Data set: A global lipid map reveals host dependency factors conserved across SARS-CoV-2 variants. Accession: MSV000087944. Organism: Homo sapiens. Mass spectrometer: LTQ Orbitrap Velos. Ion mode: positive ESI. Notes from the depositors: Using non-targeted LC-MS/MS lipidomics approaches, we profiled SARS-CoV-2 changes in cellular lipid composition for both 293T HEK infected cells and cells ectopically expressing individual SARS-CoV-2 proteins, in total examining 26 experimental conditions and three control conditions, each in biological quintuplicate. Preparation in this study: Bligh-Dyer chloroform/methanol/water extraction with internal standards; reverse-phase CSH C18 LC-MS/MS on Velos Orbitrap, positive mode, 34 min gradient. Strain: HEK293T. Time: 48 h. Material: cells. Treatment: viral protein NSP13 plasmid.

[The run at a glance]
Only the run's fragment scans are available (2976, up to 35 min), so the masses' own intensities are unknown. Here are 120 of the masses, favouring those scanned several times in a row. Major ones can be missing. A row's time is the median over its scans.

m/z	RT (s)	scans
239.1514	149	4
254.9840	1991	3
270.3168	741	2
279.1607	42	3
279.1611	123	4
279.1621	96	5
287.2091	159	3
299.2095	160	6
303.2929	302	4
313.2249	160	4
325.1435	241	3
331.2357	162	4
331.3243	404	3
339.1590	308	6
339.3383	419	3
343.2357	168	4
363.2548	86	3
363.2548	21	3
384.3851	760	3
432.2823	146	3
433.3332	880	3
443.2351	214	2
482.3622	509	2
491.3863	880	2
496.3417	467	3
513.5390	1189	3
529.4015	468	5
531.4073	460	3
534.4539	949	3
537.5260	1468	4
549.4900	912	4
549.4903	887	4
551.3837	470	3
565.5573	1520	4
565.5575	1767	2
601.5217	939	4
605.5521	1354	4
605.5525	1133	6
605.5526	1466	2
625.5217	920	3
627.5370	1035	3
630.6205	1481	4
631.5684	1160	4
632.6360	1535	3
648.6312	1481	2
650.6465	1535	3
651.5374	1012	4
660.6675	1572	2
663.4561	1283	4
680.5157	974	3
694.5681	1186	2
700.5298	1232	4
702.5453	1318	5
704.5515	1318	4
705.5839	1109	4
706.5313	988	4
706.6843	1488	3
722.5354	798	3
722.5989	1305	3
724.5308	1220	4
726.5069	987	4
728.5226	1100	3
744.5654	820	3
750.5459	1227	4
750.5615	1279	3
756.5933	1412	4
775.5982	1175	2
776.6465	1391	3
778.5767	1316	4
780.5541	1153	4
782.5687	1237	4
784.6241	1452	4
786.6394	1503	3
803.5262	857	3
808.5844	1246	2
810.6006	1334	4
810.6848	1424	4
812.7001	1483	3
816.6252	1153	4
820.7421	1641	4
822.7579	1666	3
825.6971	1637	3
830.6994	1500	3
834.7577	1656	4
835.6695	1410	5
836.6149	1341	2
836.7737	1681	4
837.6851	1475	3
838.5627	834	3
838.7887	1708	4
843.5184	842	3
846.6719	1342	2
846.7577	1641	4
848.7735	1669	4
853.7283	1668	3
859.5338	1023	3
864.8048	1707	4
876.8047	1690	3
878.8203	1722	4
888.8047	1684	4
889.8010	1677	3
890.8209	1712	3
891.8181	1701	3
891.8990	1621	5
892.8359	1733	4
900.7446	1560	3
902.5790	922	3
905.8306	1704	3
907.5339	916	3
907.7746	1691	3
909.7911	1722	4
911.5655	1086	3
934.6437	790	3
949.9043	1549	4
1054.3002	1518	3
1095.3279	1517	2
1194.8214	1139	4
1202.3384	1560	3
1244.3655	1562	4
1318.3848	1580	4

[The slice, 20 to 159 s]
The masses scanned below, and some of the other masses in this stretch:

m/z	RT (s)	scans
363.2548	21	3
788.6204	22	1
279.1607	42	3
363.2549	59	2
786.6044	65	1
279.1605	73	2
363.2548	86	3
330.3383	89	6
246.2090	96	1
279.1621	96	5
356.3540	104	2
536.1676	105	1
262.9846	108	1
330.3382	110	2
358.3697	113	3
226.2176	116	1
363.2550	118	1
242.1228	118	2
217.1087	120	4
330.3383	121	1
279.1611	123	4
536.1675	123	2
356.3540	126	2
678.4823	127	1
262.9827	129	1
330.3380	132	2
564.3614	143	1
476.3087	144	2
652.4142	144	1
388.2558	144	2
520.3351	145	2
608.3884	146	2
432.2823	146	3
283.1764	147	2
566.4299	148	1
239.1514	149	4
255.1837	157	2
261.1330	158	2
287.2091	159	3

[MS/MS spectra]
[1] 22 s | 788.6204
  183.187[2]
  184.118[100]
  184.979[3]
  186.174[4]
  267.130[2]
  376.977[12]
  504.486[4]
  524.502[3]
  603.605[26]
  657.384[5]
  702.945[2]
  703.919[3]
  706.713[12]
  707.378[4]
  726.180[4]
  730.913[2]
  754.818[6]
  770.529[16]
Ion formula probably C44H87NO8P+. Much of the strong signal is not assigned to this ion.

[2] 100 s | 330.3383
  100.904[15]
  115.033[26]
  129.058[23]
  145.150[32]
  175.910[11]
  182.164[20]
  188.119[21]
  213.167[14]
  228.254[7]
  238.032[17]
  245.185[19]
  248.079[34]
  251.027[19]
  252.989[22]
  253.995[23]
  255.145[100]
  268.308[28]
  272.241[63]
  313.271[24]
Ion formula probably C20H44NO2+. This scan alone may not settle the call. Much of the strong signal is not assigned to this ion.

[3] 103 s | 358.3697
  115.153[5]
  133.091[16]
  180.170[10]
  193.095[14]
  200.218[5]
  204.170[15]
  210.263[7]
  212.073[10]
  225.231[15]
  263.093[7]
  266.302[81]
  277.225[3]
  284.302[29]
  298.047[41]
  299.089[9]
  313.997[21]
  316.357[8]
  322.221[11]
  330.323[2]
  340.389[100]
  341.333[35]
Ion formula probably C22H48NO2+. This scan alone may not settle the call. Much of the strong signal is not assigned to this ion.

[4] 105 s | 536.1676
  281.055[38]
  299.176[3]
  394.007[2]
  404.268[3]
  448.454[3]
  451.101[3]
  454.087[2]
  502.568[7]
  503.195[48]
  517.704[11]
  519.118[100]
Likely siloxane background ion. This scan alone may not settle the call. (p = 0.93)

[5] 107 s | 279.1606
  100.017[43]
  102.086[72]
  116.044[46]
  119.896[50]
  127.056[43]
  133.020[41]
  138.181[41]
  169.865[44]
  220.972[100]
Ion formula probably C16H23O4+. This scan alone may not settle the call.

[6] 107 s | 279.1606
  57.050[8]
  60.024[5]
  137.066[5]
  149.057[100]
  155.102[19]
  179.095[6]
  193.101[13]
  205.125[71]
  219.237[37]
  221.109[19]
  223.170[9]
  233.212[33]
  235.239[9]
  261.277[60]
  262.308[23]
Ion formula probably C16H23O4+. This scan alone may not settle the call. Much of the strong signal is not assigned to this ion.

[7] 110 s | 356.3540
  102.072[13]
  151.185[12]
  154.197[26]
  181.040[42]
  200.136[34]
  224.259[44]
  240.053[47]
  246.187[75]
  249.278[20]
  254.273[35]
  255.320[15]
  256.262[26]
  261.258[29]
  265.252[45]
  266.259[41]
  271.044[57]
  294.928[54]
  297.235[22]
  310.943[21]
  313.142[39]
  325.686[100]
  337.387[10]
Ion formula probably C22H46NO2+. Much of the strong signal is not assigned to this ion.

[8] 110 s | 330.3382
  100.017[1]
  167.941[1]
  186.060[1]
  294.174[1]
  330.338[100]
Ion formula probably C20H44NO2+.

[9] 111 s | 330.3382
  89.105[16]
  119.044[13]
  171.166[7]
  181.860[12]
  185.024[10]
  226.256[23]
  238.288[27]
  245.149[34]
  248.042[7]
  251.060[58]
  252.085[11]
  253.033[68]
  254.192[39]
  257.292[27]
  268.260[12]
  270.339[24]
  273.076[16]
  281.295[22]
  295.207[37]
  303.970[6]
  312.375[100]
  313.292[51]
Ion formula probably C20H44NO2+. Much of the strong signal is not assigned to this ion.

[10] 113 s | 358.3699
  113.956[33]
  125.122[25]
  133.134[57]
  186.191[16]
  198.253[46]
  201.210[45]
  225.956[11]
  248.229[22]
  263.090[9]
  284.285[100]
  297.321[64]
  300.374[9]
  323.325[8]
Ion formula probably C22H48NO2+. Much of the strong signal is not assigned to this ion.

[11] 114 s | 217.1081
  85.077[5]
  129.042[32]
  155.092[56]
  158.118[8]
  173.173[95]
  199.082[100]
Low-mass fragments fit 85.077 C4H9N2+.

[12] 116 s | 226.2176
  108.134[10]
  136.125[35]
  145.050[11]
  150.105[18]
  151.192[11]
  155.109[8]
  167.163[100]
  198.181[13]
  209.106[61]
Ion formula probably C14H28NO+. This scan alone may not settle the call. Much of the strong signal is not assigned to this ion.

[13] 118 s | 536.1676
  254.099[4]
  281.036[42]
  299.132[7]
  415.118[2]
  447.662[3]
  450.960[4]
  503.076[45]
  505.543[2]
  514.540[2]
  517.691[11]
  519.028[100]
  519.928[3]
Likely siloxane background ion. This scan alone may not settle the call. (p = 0.93)

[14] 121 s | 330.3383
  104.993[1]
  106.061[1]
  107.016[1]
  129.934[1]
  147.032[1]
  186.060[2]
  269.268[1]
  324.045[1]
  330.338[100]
Ion formula probably C20H44NO2+.

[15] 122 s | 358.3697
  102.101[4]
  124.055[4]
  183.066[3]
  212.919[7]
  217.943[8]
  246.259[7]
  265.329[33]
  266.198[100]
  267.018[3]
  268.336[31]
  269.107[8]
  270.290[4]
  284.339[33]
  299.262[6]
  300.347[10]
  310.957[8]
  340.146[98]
Ion formula probably C22H48NO2+. Much of the strong signal is not assigned to this ion.

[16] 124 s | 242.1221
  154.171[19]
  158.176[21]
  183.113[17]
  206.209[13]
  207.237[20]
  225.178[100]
Ion formula probably C12H20NO2S+. This scan alone may not settle the call. Much of the strong signal is not assigned to this ion.

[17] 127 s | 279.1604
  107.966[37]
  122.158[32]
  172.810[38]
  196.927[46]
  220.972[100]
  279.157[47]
Ion formula probably C16H23O4+. This scan alone may not settle the call.

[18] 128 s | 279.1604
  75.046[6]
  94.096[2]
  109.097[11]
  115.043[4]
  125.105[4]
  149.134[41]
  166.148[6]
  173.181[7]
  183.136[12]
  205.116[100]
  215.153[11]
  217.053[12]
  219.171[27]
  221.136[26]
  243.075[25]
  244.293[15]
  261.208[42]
Ion formula probably C16H23O4+. This scan alone may not settle the call. Much of the strong signal is not assigned to this ion.

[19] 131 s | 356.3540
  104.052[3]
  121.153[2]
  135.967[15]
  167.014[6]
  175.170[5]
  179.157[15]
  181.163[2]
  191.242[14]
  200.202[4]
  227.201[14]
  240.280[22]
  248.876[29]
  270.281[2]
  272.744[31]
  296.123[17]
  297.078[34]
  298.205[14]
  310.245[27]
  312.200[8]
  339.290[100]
Ion formula probably C22H46NO2+. Much of the strong signal is not assigned to this ion.

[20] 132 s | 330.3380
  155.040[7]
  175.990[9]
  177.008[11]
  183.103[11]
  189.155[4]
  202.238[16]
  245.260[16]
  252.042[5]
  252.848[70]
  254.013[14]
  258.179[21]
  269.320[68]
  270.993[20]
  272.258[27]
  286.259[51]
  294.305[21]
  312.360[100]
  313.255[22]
Ion formula C20H44NO2+; adduct and structure open. Much of the strong signal is not assigned to this ion.

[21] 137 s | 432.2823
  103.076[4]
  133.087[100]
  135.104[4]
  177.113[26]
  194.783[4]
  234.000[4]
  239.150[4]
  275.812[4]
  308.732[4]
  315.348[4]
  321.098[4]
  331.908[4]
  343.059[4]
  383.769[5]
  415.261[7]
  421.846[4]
[M+NH4]+ of C18H38O10; a weak lead is Nonaethylene glycol, OCCOCCOCCOCCOCCOCCOCCOCCOCCO or something close to it. This spectrum alone may not be enough to confirm it. (p = 0.50).
Possible structures for C18H38O10 [M+NH4]+ (probability):
  Nonaethylene glycol, OCCOCCOCCOCCOCCOCCOCCOCCOCCO: 48%
  other: 52%
Annotated peaks:
  133.087 C6H13O3+
  177.113 C8H17O4+
  239.150 C10H23O6+

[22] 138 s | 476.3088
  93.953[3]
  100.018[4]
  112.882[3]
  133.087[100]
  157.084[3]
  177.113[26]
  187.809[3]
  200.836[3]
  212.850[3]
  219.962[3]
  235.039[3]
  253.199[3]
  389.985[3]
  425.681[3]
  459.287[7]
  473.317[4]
[M+NH4]+ of C20H42O11, probably decaethylene glycol, OCCOCCOCCOCCOCCOCCOCCOCCOCCOCCO. (p = 0.85). Likely class: Organooxygen compounds.
Possible structures for C20H42O11 [M+NH4]+ (probability):
  decaethylene glycol, OCCOCCOCCOCCOCCOCCOCCOCCOCCOCCO: 85%
  other: 15%
Annotated peaks:
  133.087 C6H13O3+ (*CCOCCOCCO)
  177.113 C8H17O4+ (*CCOCCOCCOCCO)

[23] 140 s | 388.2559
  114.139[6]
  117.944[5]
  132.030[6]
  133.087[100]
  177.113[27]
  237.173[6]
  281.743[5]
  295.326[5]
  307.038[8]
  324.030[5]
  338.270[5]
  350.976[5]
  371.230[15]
[M+NH4]+ of C16H34O9, probably Octaethylene glycol, OCCOCCOCCOCCOCCOCCOCCOCCO. (p = 0.88). Likely class: Organooxygen compounds.
Possible structures for C16H34O9 [M+NH4]+ (probability):
  Octaethylene glycol, OCCOCCOCCOCCOCCOCCOCCOCCO: 88%
  other: 12%
Annotated peaks:
  133.087 C6H13O3+ (*CCOCCOCCO)
  177.113 C8H17O4+ (*CCOCCOCCOCCO)
  371.230 C16H35O9+ (NH3 lost)

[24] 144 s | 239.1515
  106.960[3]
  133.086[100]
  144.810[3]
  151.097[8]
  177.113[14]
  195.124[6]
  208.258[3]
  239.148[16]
Low-mass fragments fit 151.097 C6H15O4+, 133.086 C6H13O3+. Commonly read as 133.086 (polyethylene glycol unit), though other structures fit.

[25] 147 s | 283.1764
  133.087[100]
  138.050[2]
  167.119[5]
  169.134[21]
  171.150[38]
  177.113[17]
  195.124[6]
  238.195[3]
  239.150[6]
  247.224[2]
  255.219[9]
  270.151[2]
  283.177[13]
[M+H]+ of C12H26O7, probably Hexaethylene glycol, OCCOCCOCCOCCOCCOCCO. (p = 0.87). Likely class: Organooxygen compounds.
Possible structures for C12H26O7 [M+H]+ (probability):
  Hexaethylene glycol, OCCOCCOCCOCCOCCOCCO: 87%
  other: 13%
Annotated peaks:
  133.087 C6H13O3+ (*CCOCCOCCO)
  177.113 C8H17O4+ (*CCOCCOCCOCCO)
  195.124 C8H19O5+ (*OCCOCCOCCOCCO)
  239.150 C10H23O6+ (C2H4O lost)
  283.177 precursor

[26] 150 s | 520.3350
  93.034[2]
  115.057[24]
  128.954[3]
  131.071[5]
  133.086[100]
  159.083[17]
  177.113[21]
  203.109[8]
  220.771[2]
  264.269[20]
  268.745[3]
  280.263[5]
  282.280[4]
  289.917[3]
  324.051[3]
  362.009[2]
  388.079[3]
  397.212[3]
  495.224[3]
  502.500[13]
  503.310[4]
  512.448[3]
[M+NH4]+ of C22H46O12, probably undecaethylene glycol, OCCOCCOCCOCCOCCOCCOCCOCCOCCOCCOCCO. (p = 0.79). Likely class: Organooxygen compounds.
Possible structures for C22H46O12 [M+NH4]+ (probability):
  undecaethylene glycol, OCCOCCOCCOCCOCCOCCOCCOCCOCCOCCOCCO: 79%
  other: 21%
Annotated peaks:
  131.071 C6H11O3+
  133.086 C6H13O3+ (*CCOCCOCCO)
  177.113 C8H17O4+ (*CCOCCOCCOCCO)
  264.269 C18H34N+

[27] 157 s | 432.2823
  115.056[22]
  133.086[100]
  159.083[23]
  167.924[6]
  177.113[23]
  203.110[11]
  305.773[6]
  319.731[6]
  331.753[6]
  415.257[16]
[M+NH4]+ of C18H38O10, probably Nonaethylene glycol, OCCOCCOCCOCCOCCOCCOCCOCCOCCO. (p = 0.78). Likely class: Organooxygen compounds.
Possible structures for C18H38O10 [M+NH4]+ (probability):
  Nonaethylene glycol, OCCOCCOCCOCCOCCOCCOCCOCCOCCO: 78%
  other: 22%
Annotated peaks:
  133.086 C6H13O3+ (*CCOCCOCCO)
  177.113 C8H17O4+ (*CCOCCOCCOCCO)
  415.257 C18H39O10+ (NH3 lost)

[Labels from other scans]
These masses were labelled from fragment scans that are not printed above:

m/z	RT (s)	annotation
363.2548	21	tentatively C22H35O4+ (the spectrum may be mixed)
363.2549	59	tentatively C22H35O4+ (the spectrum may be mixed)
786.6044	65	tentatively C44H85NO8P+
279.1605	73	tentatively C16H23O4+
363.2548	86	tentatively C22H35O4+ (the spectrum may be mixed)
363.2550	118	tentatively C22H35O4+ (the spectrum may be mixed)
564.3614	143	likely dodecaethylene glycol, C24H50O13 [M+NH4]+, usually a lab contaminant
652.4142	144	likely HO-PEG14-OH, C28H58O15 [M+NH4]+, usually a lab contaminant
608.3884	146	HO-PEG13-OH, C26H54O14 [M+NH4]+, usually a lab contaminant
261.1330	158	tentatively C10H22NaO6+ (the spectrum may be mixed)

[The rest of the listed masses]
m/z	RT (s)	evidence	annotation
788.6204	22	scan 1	tentatively C44H87NO8P+ (the spectrum may be mixed)
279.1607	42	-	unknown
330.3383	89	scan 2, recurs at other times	tentatively C20H44NO2+ (the spectrum may be mixed) (perhaps background, or a peak's tail)
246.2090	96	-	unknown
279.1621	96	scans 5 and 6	tentatively C16H23O4+
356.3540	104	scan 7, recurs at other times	tentatively C22H46NO2+ (the spectrum may be mixed) (perhaps background, or a peak's tail)
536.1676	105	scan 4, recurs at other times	probably a siloxane background ion (perhaps background, or a peak's tail)
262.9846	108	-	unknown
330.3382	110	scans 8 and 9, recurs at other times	tentatively C20H44NO2+ (perhaps background, or a peak's tail)
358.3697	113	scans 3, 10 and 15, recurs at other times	tentatively C22H48NO2+ (the spectrum may be mixed) (perhaps background, or a peak's tail)
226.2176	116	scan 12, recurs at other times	tentatively C14H28NO+ (the spectrum may be mixed) (perhaps background, or a peak's tail)
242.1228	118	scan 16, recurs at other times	tentatively C12H20NO2S+ (the spectrum may be mixed) (perhaps background, or a peak's tail)
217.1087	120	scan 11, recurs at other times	unknown (perhaps background, or a peak's tail)
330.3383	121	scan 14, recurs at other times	tentatively C20H44NO2+ (perhaps background, or a peak's tail)
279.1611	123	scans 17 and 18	tentatively C16H23O4+
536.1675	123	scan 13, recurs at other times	probably a siloxane background ion (perhaps background, or a peak's tail)
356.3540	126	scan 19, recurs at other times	tentatively C22H46NO2+ (the spectrum may be mixed) (perhaps background, or a peak's tail)
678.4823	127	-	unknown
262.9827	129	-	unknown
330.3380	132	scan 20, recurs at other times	probably C20H44NO2+ (the spectrum may be mixed) (perhaps background, or a peak's tail)
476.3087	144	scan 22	likely decaethylene glycol, C20H42O11 [M+NH4]+, usually a lab contaminant
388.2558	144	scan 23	likely Octaethylene glycol, C16H34O9 [M+NH4]+, usually a lab contaminant
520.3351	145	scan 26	likely undecaethylene glycol, C22H46O12 [M+NH4]+, usually a lab contaminant
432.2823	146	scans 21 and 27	likely Nonaethylene glycol, C18H38O10 [M+NH4]+, usually a lab contaminant
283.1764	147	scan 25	likely Hexaethylene glycol, C12H26O7 [M+H]+, usually a lab contaminant
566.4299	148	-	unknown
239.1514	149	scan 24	unknown
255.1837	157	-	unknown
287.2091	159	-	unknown